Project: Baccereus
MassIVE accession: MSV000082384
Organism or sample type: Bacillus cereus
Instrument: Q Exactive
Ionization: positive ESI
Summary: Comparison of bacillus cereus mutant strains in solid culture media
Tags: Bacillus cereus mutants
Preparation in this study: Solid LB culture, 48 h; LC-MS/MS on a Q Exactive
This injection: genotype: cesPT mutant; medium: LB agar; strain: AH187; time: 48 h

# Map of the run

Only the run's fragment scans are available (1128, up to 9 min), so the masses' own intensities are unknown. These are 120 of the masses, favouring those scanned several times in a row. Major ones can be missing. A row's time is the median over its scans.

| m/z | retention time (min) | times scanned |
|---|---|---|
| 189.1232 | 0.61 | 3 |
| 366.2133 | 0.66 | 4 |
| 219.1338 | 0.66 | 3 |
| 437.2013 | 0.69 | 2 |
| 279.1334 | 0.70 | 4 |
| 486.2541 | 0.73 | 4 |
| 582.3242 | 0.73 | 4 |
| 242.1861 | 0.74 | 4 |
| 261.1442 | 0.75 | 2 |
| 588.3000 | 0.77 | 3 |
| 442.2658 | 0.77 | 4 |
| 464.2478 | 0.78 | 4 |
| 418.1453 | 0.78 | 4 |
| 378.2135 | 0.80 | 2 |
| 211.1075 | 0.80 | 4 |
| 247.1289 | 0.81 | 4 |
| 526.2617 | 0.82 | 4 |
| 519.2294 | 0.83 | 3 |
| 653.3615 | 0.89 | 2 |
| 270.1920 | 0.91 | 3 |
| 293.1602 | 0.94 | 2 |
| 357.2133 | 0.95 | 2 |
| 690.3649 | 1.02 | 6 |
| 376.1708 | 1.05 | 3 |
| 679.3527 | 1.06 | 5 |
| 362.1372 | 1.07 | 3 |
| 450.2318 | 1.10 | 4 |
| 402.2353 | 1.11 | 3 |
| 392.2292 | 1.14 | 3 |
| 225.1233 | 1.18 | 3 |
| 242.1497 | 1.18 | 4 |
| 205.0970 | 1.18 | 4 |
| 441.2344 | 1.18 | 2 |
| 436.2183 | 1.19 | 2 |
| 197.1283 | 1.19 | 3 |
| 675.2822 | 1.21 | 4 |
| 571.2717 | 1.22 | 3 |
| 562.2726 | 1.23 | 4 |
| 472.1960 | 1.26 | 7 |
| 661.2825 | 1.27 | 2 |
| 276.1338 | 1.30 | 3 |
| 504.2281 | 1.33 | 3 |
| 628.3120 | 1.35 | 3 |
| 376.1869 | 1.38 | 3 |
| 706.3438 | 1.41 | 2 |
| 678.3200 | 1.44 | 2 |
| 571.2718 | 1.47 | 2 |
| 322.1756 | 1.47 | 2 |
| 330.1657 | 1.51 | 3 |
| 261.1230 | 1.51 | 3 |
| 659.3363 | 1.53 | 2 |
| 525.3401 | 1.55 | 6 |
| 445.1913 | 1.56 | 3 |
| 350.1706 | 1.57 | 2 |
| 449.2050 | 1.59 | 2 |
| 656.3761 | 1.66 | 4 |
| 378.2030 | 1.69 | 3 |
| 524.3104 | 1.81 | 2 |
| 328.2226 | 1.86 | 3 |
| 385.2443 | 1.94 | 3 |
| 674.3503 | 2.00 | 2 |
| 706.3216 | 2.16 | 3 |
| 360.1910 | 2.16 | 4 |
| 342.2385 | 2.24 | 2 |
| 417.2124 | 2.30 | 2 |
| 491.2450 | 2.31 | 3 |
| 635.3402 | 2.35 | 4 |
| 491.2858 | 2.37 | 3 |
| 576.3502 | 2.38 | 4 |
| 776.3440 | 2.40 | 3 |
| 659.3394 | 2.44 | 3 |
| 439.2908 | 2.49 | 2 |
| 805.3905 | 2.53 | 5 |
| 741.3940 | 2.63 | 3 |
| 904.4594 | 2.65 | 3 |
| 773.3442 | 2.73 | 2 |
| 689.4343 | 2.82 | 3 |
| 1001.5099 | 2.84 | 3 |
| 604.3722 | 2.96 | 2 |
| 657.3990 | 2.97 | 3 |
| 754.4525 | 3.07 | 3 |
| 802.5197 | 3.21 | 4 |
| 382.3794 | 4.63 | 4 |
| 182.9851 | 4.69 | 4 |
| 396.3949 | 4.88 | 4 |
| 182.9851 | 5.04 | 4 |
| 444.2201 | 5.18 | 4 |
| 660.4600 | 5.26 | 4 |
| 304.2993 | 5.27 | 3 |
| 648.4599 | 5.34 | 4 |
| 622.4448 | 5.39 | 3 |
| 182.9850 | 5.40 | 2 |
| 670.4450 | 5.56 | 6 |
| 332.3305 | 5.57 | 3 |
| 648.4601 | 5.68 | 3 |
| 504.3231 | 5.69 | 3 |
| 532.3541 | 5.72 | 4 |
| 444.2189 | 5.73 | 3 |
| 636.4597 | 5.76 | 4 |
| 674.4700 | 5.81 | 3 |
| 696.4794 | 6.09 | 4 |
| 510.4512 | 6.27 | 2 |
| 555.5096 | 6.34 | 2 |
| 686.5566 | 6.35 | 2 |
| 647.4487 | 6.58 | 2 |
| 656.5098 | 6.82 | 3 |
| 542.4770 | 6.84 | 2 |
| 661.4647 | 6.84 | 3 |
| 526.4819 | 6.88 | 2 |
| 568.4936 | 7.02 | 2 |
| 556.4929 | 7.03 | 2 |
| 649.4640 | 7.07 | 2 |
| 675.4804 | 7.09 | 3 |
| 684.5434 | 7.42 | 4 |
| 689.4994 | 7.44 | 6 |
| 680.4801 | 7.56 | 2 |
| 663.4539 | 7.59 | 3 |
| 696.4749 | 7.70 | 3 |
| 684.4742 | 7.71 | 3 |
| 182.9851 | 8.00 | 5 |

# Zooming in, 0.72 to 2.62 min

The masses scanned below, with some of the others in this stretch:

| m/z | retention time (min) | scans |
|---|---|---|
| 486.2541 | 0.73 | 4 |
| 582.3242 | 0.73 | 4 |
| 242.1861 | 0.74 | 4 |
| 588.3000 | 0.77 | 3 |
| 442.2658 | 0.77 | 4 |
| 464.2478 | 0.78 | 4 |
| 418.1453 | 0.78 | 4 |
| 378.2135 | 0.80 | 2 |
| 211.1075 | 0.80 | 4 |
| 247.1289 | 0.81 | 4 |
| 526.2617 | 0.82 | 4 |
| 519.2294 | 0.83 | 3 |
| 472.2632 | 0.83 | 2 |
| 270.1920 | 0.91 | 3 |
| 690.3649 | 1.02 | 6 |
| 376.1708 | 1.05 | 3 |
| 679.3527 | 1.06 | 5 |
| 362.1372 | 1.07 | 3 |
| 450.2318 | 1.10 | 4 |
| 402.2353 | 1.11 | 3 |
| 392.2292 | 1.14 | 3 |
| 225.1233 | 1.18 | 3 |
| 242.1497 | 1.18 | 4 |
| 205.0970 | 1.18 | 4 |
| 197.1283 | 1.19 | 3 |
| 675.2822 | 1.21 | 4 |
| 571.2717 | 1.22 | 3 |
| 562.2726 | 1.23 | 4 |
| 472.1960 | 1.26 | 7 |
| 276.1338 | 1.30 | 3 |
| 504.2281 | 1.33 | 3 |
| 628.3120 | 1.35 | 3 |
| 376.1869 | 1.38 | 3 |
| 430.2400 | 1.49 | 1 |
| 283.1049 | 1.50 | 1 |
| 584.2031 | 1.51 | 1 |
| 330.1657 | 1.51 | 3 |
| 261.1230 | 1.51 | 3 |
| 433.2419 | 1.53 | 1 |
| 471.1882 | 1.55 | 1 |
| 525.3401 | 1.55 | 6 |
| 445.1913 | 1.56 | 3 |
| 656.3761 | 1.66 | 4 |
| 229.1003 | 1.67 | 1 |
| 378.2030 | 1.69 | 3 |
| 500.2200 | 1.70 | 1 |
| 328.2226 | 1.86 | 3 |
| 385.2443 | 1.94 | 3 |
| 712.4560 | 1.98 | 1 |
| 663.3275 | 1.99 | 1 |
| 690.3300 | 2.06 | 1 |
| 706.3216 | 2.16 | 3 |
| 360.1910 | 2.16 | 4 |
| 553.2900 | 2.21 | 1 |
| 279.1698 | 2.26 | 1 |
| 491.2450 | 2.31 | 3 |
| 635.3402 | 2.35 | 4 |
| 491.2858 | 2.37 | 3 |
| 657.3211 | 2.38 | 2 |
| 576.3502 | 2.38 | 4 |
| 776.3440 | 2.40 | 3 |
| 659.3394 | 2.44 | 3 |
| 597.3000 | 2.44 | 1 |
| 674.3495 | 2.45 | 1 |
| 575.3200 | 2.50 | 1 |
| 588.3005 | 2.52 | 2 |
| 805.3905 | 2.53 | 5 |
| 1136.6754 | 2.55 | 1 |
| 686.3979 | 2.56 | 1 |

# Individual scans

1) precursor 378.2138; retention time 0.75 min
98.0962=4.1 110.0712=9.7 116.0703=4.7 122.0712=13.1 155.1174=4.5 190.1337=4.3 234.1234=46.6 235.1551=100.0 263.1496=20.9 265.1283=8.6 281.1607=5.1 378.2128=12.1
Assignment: Best ion formula, uncertain: C18H28N5O4+.
Peak formulas, by exact mass:
378.2128 precursor
281.1607 C13H21N4O3+ loss of C5H7NO
265.1283 C12H17N4O3+ loss of C6H11NO
263.1496 C13H19N4O2+ loss of C5H9NO2
235.1551 C12H19N4O+ loss of C6H9NO3
234.1234 C12H16N3O2+ loss of C6H12N2O2
190.1337 C11H16N3+ loss of C7H12N2O4
155.1174 C8H15N2O+
122.0712 C6H8N3+
116.0703 C5H10NO2+
110.0712 C5H8N3+
98.0962 C6H12N+

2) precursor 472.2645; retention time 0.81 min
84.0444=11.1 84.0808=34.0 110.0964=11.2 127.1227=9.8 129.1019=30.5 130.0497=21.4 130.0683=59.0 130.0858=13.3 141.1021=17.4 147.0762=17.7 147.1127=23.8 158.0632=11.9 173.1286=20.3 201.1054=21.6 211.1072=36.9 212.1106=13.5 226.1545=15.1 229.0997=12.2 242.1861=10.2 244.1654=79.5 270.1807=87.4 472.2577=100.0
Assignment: Fragments with one fitting formula: 147.1127 C6H15N2O2+, 147.0762 C5H11N2O3+, 141.1021 C7H13N2O+, 130.0497 C5H8NO3+, 127.1227 C7H15N2+, 110.0964 C7H12N+, 84.0808 C5H10N+, 84.0444 C4H6NO+. No formula scored well. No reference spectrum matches.

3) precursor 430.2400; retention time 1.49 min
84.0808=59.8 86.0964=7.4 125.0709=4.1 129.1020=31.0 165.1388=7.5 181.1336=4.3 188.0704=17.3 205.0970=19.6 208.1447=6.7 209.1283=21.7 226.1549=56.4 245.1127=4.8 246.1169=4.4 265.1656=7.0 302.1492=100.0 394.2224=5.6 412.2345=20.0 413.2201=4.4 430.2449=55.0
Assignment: Fragments with one fitting formula: 165.1388 C10H17N2+, 129.1020 C6H13N2O+, 86.0964 C5H12N+, 84.0808 C5H10N+. No formula scored well. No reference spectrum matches.

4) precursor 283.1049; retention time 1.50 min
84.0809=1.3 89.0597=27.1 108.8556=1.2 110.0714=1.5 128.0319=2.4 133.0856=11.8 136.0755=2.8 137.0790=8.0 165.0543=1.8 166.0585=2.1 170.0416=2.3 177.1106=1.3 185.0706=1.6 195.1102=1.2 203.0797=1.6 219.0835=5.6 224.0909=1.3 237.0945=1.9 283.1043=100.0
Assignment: [M+Na]+ of C14H16N2O3; probably cyclo(tyrosyl-prolyl), O=C1NC(Cc2ccc(O)cc2)C(=O)N2CCCC12 or a near isomer. Likely class: Carboxylic acids and derivatives. Another ion of the same compound would help confirm this.
Peak formulas, by exact mass:
283.1043 precursor
203.0797 C9H12N2NaO2+ loss of C5H4O
185.0706 C11H9N2O+ loss of C3H7NaO2
165.0543 C9H9O3+ loss of C5H7N2Na
136.0755 C8H10NO+ loss of C6H6NNaO2
128.0319 C3H7NNaO3+ loss of C11H9N
84.0809 C5H10N+ loss of C9H6NNaO3

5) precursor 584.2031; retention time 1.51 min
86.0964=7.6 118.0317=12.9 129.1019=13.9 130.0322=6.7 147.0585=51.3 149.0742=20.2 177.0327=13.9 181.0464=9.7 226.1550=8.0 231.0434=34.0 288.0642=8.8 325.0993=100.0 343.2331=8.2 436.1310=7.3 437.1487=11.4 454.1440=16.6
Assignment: Best ion formula, uncertain: C21H38N5O10S2+.
Peak formulas, by exact mass:
343.2331 C16H31N4O4+
226.1550 C11H20N3O2+
181.0464 C5H13N2OS2+
149.0742 C5H13N2OS+
147.0585 C5H11N2OS+
130.0322 C5H8NOS+
129.1019 C6H13N2O+
118.0317 C4H8NOS+
86.0964 C5H12N+

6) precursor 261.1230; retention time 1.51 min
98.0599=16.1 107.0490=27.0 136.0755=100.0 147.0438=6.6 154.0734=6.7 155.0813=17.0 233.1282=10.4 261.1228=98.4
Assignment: Elutes with scan 4, and the two masses fit one molecule, C14H16N2O3, as [M+Na]+ there and [M+H]+ here. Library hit: cyclo(tyrosyl-prolyl); C14H16N2O3; [M+H]+; O=C1C(Cc2ccc(O)cc2)N=C(O)C2CCCN12.
Peak formulas, by exact mass:
261.1228 precursor
233.1282 C13H17N2O2+ loss of CO
155.0813 C7H11N2O2+ (piece *C1N=C(O)C2CCCN2C1=O)
147.0438 C9H7O2+ loss of C5H10N2O
136.0755 C8H10NO+ tyrosine immonium
107.0490 C7H7O+ hydroxybenzyl
98.0599 C5H8NO+ loss of C9H9NO2

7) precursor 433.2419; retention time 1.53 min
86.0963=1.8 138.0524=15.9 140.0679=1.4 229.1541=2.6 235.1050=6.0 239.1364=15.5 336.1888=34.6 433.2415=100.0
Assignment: [M+Na]+ of C20H34N4O5; a weak lead is CC(C)C(N)C(=O)NC(C(=O)N1CCCC1C(=O)N1CCCC1C(=O)O)C(C)C or something close to it. Likely class: Polypeptides.
Peak formulas, by exact mass:
433.2415 precursor
336.1888 C15H27N3NaO4+ loss of C5H7NO
239.1364 C10H20N2NaO3+ loss of C10H14N2O2
235.1050 C10H16N2NaO3+ loss of C10H18N2O2
229.1541 C11H21N2O3+
140.0679 C5H11NNaO2+
138.0524 C5H9NNaO2+
86.0963 C5H12N+

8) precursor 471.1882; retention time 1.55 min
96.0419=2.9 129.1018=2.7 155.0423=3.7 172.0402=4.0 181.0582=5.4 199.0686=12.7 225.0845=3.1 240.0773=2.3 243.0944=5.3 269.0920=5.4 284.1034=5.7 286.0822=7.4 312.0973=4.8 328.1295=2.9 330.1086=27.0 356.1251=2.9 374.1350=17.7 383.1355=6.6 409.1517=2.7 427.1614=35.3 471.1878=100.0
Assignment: [M+Na]+ of C18H32N4O7S; probably CSCCC(NC(=O)C(NC(=O)C(N)C(C)O)C(C)O)C(=O)N1CCCC1C(=O)O or a near isomer.
Peak formulas, by exact mass:
471.1878 precursor
427.1614 C16H28N4NaO6S+ loss of C2H4O
383.1355 C14H24N4NaO5S+ loss of C4H8O2
374.1350 C13H25N3NaO6S+ loss of C5H7NO
330.1086 C11H21N3NaO5S+ loss of C7H11NO2
328.1295 C12H23N3NaO4S+ loss of C6H9NO3
312.0973 C11H19N3NaO4S+ loss of C7H13NO3
286.0822 C9H17N3NaO4S+ loss of C9H15NO3
225.0845 C8H14N2NaO4+
199.0686 C6H12N2NaO4+
181.0582 C6H10N2NaO3+
172.0402 C5H11NNaO2S+
155.0423 C4H8N2NaO3+
129.1018 C6H13N2O+
96.0419 C3H7NNaO+

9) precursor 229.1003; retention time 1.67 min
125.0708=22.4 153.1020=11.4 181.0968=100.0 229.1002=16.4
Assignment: [M+H]+ of C10H16N2O2S; a weak lead is cyclo(methionylpropyl), CSCCC1NC(=O)C2CCCN2C1=O or something close to it.
Peak formulas, by exact mass:
229.1002 precursor
181.0968 C9H13N2O2+ loss of CH4S
153.1020 C8H13N2O+ loss of C2H4OS
125.0708 C6H9N2O+ loss of C4H8OS

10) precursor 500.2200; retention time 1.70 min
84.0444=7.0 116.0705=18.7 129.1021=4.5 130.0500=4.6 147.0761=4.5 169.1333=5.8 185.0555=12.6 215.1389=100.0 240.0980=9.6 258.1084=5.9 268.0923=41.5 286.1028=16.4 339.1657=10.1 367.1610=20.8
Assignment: Fragments with one fitting formula: 116.0705 C5H10NO2+, 84.0444 C4H6NO+. No formula scored well. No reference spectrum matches.

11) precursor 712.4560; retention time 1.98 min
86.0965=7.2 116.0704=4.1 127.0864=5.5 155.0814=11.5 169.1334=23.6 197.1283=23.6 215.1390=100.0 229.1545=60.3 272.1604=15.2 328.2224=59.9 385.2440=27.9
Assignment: Likely formula C34H61N7O9 ([M+H]+, ion C34H62N7O9+).
Peak formulas, by exact mass:
229.1545 C11H21N2O3+
215.1390 C10H19N2O3+
197.1283 C10H17N2O2+
169.1334 C9H17N2O+
155.0814 C7H11N2O2+
127.0864 C6H11N2O+
116.0704 C5H10NO2+
86.0965 C5H12N+

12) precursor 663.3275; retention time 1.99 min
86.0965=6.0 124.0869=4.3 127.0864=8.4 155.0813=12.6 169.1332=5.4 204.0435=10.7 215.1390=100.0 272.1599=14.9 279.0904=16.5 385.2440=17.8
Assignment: Fragments with one fitting formula: 127.0864 C6H11N2O+, 86.0965 C5H12N+. No formula scored well. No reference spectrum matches.

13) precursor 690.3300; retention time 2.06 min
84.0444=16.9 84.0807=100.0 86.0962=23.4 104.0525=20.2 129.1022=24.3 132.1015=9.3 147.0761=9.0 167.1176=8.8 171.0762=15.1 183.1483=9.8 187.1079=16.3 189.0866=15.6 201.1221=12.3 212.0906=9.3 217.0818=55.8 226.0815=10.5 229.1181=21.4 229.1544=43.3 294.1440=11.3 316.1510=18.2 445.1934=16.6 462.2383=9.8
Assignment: Best ion formula, uncertain: C28H48N7O13+.
Peak formulas, by exact mass:
445.1934 C18H29N4O9+
294.1440 C14H20N3O4+
229.1544 C11H21N2O3+
226.0815 C9H12N3O4+
212.0906 C10H14NO4+
189.0866 C7H13N2O4+
187.1079 C8H15N2O3+
183.1483 C10H19N2O+
171.0762 C7H11N2O3+
167.1176 C9H15N2O+
147.0761 C5H11N2O3+
132.1015 C6H14NO2+
129.1022 C6H13N2O+
86.0962 C5H12N+
84.0807 C5H10N+
84.0444 C4H6NO+

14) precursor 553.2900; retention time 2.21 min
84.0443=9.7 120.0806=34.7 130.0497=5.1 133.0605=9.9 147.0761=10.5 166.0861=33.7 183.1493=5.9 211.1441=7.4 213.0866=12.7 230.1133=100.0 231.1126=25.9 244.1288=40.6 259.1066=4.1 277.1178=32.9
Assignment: Fragments with one fitting formula: 147.0761 C5H11N2O3+, 130.0497 C5H8NO3+, 120.0806 C8H10N+, 84.0443 C4H6NO+. No formula scored well. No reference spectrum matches.

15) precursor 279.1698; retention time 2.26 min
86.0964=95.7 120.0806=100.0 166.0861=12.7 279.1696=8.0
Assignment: [M+H]+ of C15H22N2O3; a weak lead is H-Leu-Phe-OH, CC(C)CC(N)C(=O)NC(Cc1ccccc1)C(=O)O or something close to it. Likely class: Carboxylic acids and derivatives.
Peak formulas, by exact mass:
279.1696 precursor
166.0861 C9H12NO2+ loss of C6H11NO
120.0806 C8H10N+ loss of C7H13NO3
86.0964 C5H12N+ loss of C10H11NO3

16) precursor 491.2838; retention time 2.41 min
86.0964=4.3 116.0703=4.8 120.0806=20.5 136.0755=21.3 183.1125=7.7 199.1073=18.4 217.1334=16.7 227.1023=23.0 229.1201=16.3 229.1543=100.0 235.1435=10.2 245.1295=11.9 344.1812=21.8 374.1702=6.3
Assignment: Best ion formula, uncertain: C25H39N4O6+.
Peak formulas, by exact mass:
374.1702 C19H24N3O5+ loss of C6H15NO
344.1812 C15H26N3O6+ loss of C10H13N
235.1435 C13H19N2O2+
229.1543 C11H21N2O3+
229.1201 C13H15N3O+•
227.1023 C10H15N2O4+
217.1334 C13H17N2O+
199.1073 C9H15N2O3+
183.1125 C9H15N2O2+
136.0755 C8H10NO+
120.0806 C8H10N+
116.0703 C5H10NO2+
86.0964 C5H12N+

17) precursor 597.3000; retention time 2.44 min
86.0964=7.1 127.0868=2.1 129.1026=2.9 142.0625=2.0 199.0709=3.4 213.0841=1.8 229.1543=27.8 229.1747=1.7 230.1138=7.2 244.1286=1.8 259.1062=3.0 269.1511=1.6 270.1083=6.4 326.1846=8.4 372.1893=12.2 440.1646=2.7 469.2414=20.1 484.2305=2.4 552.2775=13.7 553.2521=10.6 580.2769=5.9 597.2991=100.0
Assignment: Precursor loses CH3NO to 552.2775. Fragments with one fitting formula: 129.1026 C6H13N2O+, 127.0868 C6H11N2O+, 86.0964 C5H12N+. Formula candidates: C29H45N2O11+ 0.26. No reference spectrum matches.

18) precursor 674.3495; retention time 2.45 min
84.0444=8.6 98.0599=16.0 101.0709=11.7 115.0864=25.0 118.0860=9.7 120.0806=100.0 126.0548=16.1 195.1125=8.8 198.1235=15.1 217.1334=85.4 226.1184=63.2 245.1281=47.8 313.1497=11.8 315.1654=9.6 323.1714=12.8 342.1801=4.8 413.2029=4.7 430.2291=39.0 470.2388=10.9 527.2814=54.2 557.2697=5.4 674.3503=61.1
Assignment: [M+H]+ of C32H47N7O9; probably CC(C)C(NC(=O)C(CO)NC(=O)C(CCC(N)=O)NC(=O)C1CCCN1C(=O)C1CCCN1C(=O)C(N)Cc1ccccc1)C(=O)O or a near isomer. Likely class: Polypeptides.
Peak formulas, by exact mass:
674.3503 precursor
557.2697 C27H37N6O7+ loss of C5H11NO2
527.2814 C23H39N6O8+ loss of C9H9NO
430.2291 C18H32N5O7+
413.2029 C18H29N4O7+
342.1801 C19H24N3O3+
323.1714 C15H23N4O4+
245.1281 C14H17N2O2+
226.1184 C10H16N3O3+
217.1334 C13H17N2O+
198.1235 C9H16N3O2+
195.1125 C10H15N2O2+
126.0548 C6H8NO2+
120.0806 C8H10N+
118.0860 C5H12NO2+
115.0864 C5H11N2O+
101.0709 C4H9N2O+
98.0599 C5H8NO+
84.0444 C4H6NO+

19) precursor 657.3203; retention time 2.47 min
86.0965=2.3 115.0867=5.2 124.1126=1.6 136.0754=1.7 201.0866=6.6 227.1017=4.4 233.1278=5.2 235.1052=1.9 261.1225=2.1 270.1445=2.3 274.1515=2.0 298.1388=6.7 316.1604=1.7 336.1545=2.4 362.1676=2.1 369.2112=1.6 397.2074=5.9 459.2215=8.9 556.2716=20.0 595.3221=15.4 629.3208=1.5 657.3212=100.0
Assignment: Likely formula C30H46N6O9 ([M+Na]+, ion C30H46N6NaO9+). A better scan would help confirm this.
Peak formulas, by exact mass:
657.3212 precursor
595.3221 C29H44N6NaO6+ loss of CH2O3
556.2716 C26H39N5NaO7+ loss of C4H7NO2
336.1545 C16H22N3O5+
298.1388 C13H20N3O5+
270.1445 C12H20N3O4+
261.1225 C14H17N2O3+
235.1052 C10H16N2NaO3+
233.1278 C13H17N2O2+
136.0754 C8H10NO+
124.1126 C8H14N+
115.0867 C5H11N2O+
86.0965 C5H12N+
Ranked candidates for C30H46N6O9 [M+Na]+:
CC(C)CC(NC(=O)C1CCCN1C(=O)C1CCC(=O)N1)C(=O)N1CCCC1C(=O)N1CCCC1C(=O)NC(C(=O)O)C(C)O (in silico) (10%)
CCC(C)C(NC(=O)C1CCCN1C(=O)C1CCC(=O)N1)C(=O)N1CCCC1C(=O)N1CCCC1C(=O)NC(C(=O)O)C(C)O (in silico) (6%)
none of these (84%)

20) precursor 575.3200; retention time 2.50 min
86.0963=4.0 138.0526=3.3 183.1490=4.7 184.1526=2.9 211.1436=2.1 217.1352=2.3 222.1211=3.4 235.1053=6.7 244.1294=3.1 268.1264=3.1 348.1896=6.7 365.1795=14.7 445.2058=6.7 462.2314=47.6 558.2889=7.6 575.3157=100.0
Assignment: [M+Na]+ of C26H44N6O7; a weak lead is CCC(C)C(NC(=O)C(N)CC(N)=O)C(=O)N1CCCC1C(=O)N1CCCC1C(=O)NC(CC(C)C)C(=O)O or something close to it. Likely class: Polypeptides.
Peak formulas, by exact mass:
575.3157 precursor
558.2889 C26H41N5NaO7+ loss of NH3
462.2314 C20H33N5NaO6+ loss of C6H11NO
445.2058 C20H30N4NaO6+ loss of C6H14N2O
268.1264 C10H19N3NaO4+
235.1053 C10H16N2NaO3+
222.1211 C9H17N3NaO2+
211.1436 C11H19N2O2+
184.1526 C6H19N5Na+
183.1490 C10H19N2O+
138.0526 C5H9NNaO2+
86.0963 C5H12N+
Ranked candidates for C26H44N6O7 [M+Na]+:
CCC(C)C(NC(=O)C(N)CC(N)=O)C(=O)N1CCCC1C(=O)N1CCCC1C(=O)NC(CC(C)C)C(=O)O (43%)
CCC(C)C(NC(=O)C1CCCN1C(=O)C1CCCN1C(=O)C(NC(=O)C(N)CC(N)=O)C(C)CC)C(=O)O (in silico) (3%)
none of these (54%)

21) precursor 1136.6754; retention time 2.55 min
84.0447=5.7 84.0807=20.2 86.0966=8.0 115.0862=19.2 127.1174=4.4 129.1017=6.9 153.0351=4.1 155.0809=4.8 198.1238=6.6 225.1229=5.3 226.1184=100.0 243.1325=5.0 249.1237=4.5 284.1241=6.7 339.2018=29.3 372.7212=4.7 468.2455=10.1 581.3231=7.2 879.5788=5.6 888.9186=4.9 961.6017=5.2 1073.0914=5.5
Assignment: Fragments with one fitting formula: 115.0862 C5H11N2O+, 86.0966 C5H12N+, 84.0807 C5H10N+, 84.0447 C4H6NO+. No formula scored well. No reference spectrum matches.

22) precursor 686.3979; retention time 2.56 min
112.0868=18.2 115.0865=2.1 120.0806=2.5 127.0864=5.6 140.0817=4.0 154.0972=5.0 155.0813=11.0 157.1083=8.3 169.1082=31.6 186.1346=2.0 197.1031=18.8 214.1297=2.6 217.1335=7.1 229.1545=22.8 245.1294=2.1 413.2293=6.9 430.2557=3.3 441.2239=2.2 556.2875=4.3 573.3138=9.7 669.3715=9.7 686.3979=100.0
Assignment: [M+H]+ of C33H51N9O7; a weak lead is CCC(C)C(NC(=O)C1CCCN1C(=O)C(Cc1ccccc1)NC(=O)C1CCCN1C(=O)CNC(=O)C(N)CCCNC(=N)N)C(=O)O or something close to it. Likely class: Polypeptides.
Peak formulas, by exact mass:
686.3979 precursor
669.3715 C33H49N8O7+ loss of NH3
573.3138 C27H41N8O6+ loss of C6H11NO
556.2875 C27H38N7O6+ loss of C6H14N2O
441.2239 C22H29N6O4+
245.1294 C14H17N2O2+
229.1545 C11H21N2O3+
217.1335 C13H17N2O+
214.1297 C8H16N5O2+
197.1031 C8H13N4O2+
186.1346 C7H16N5O+
169.1082 C7H13N4O+
157.1083 C6H13N4O+
155.0813 C7H11N2O2+
154.0972 C7H12N3O+
140.0817 C6H10N3O+
127.0864 C6H11N2O+
120.0806 C8H10N+
115.0865 C5H11N2O+
112.0868 C5H10N3+

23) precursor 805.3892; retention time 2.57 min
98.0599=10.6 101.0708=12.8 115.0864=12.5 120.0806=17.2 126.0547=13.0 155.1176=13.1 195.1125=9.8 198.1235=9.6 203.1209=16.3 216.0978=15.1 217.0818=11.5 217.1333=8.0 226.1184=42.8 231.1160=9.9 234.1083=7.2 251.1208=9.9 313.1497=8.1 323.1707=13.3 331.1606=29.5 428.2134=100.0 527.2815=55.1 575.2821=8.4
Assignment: Likely formula C37H56N8O10S ([M+H]+, ion C37H57N8O10S+).
Peak formulas, by exact mass:
226.1184 C10H16N3O3+
217.1333 C13H17N2O+
203.1209 C9H19N2OS+
198.1235 C9H16N3O2+
155.1176 C8H15N2O+
126.0547 C6H8NO2+
120.0806 C8H10N+
115.0864 C5H11N2O+
101.0708 C4H9N2O+
98.0599 C5H8NO+

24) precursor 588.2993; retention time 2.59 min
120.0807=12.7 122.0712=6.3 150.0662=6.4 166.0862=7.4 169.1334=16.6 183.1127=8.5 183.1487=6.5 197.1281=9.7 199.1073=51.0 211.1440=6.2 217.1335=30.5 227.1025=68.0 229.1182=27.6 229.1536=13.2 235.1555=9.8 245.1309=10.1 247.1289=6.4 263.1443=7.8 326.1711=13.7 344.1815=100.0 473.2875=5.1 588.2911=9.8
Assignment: Likely formula C29H41N5O8 ([M+H]+, ion C29H42N5O8+).
Peak formulas, by exact mass:
344.1815 C15H26N3O6+
326.1711 C15H24N3O5+
247.1289 C10H19N2O5+
245.1309 C19H17+
235.1555 C12H19N4O+
229.1536 C11H21N2O3+
229.1182 C10H17N2O4+
227.1025 C10H15N2O4+
217.1335 C13H17N2O+
211.1440 C11H19N2O2+
199.1073 C9H15N2O3+
197.1281 C10H17N2O2+
183.1487 C10H19N2O+
183.1127 C9H15N2O2+
169.1334 C9H17N2O+
166.0862 C9H12NO2+
150.0662 C7H8N3O+
122.0712 C6H8N3+
120.0807 C8H10N+
Ranked candidates for C29H41N5O8 [M+H]+:
CC(C)C(NC(=O)C(CCC(=O)O)NC(=O)C1CCCN1C(=O)C(Cc1ccccc1)NC(=O)C1CCCN1)C(=O)O (in silico) (22%)
none of these (78%)

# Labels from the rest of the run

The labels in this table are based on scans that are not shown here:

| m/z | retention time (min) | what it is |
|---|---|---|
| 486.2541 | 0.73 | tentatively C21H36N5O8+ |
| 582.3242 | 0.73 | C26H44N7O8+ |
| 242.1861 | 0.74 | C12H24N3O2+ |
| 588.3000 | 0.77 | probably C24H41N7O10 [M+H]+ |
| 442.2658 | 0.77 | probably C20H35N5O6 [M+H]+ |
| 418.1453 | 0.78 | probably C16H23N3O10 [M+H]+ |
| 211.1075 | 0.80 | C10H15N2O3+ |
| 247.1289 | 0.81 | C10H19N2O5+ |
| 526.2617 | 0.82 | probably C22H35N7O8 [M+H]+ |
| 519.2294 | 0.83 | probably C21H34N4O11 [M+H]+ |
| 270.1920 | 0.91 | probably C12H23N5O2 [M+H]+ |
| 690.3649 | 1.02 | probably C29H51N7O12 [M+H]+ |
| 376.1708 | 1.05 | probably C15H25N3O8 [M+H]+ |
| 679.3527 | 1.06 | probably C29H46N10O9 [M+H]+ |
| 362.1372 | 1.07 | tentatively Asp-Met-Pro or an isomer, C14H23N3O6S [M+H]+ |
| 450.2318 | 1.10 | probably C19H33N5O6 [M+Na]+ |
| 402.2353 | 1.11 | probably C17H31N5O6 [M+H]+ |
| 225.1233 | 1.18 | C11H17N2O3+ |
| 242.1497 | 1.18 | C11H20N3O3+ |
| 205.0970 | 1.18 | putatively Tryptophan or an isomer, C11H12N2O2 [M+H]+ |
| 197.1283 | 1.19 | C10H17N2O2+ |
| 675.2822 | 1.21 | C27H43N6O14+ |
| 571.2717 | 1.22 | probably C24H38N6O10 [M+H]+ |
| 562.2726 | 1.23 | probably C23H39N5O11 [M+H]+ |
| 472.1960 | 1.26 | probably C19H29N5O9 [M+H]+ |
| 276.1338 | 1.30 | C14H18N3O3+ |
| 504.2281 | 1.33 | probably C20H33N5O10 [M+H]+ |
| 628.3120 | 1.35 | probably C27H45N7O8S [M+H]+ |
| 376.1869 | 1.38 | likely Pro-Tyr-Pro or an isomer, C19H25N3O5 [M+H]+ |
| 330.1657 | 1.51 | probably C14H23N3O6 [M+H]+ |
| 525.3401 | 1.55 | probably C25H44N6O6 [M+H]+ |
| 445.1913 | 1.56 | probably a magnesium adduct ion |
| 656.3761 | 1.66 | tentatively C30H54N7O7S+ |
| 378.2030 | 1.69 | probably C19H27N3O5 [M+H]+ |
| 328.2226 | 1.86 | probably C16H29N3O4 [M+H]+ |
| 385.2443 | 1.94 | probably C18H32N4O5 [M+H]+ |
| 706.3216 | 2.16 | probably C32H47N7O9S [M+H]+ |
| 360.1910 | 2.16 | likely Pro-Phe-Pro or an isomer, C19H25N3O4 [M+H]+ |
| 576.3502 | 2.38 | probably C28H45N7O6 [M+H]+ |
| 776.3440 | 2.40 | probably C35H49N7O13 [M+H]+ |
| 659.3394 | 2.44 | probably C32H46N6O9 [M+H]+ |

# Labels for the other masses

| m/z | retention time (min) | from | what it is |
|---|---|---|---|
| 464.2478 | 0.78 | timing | probably [M+Na]+ of the molecule that gives 442.2658 (C20H35N5O6) |
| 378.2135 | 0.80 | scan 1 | tentatively C18H28N5O4+ |
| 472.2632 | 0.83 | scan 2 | no label |
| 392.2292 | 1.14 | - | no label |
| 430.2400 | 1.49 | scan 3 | no label |
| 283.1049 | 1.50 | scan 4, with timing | probably [M+Na]+ of the molecule that gives 261.1230 (putatively cyclo(tyrosyl-prolyl)) |
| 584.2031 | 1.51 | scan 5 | tentatively C21H38N5O10S2+ |
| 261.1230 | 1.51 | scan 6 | putatively cyclo(tyrosyl-prolyl), C14H16N2O3 [M+H]+ |
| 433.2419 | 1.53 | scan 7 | tentatively CC(C)C(N)C(=O)NC(C(=O)N1CCCC1C(=O)N1CCCC1C(=O)O)C(C)C or an isomer, C20H34N4O5 [M+Na]+ |
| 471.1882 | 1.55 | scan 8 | likely CSCCC(NC(=O)C(NC(=O)C(N)C(C)O)C(C)O)C(=O)N1CCCC1C(=O)O or an isomer, C18H32N4O7S [M+Na]+ |
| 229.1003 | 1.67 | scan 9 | tentatively cyclo(methionylpropyl) or an isomer, C10H16N2O2S [M+H]+ |
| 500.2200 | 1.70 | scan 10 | no label |
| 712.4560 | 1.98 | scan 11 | probably C34H61N7O9 [M+H]+ |
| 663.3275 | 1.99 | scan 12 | no label |
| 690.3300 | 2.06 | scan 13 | tentatively C28H48N7O13+ |
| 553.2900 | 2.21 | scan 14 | no label |
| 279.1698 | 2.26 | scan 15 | tentatively H-Leu-Phe-OH or an isomer, C15H22N2O3 [M+H]+ |
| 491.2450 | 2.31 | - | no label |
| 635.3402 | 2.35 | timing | probably [M+H]+ of the molecule that gives 657.3211 (C30H46N6O9) |
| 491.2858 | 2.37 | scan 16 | tentatively C25H39N4O6+ |
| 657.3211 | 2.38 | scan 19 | probably C30H46N6O9 [M+Na]+ |
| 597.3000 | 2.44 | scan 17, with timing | probably [M+2Na-H]+ of the molecule that gives 575.3200 (C26H44N6O7) |
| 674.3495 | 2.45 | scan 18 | likely CC(C)C(NC(=O)C(CO)NC(=O)C(CCC(N)=O)NC(=O)C1CCCN1C(=O)C1CCCN1C(=O)C(N)Cc1ccccc1)C(=O)O or an isomer, C32H47N7O9 [M+H]+ |
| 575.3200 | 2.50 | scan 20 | tentatively CCC(C)C(NC(=O)C(N)CC(N)=O)C(=O)N1CCCC1C(=O)N1CCCC1C(=O)NC(CC(C)C)C(=O)O or an isomer, C26H44N6O7 [M+Na]+ |
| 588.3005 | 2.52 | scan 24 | probably C29H41N5O8 [M+H]+ |
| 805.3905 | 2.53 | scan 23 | probably C37H56N8O10S [M+H]+ |
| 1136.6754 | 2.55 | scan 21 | no label |
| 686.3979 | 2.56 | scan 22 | tentatively CCC(C)C(NC(=O)C1CCCN1C(=O)C(Cc1ccccc1)NC(=O)C1CCCN1C(=O)CNC(=O)C(N)CCCNC(=N)N)C(=O)O or an isomer, C33H51N9O7 [M+H]+ |

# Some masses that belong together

- At 0.77 min, 2 masses probably come from one molecule, C20H35N5O6: 442.2658 [M+H]+ and 464.2478 [M+Na]+.
- At 1.51 min, 2 masses probably come from one molecule, putatively cyclo(tyrosyl-prolyl) (C14H16N2O3): 261.1230 [M+H]+ and 283.1049 [M+Na]+.
- At 2.38 min, 2 masses probably come from one molecule, C30H46N6O9: 657.3211 [M+Na]+ and 635.3402 [M+H]+.
- At 2.50 min, 2 masses probably come from one molecule, tentatively CCC(C)C(NC(=O)C(N)CC(N)=O)C(=O)N1CCCC1C(=O)N1CCCC1C(=O)NC(CC(C)C)C(=O)O or an isomer (C26H44N6O7): 575.3200 [M+Na]+ and 597.3000 [M+2Na-H]+.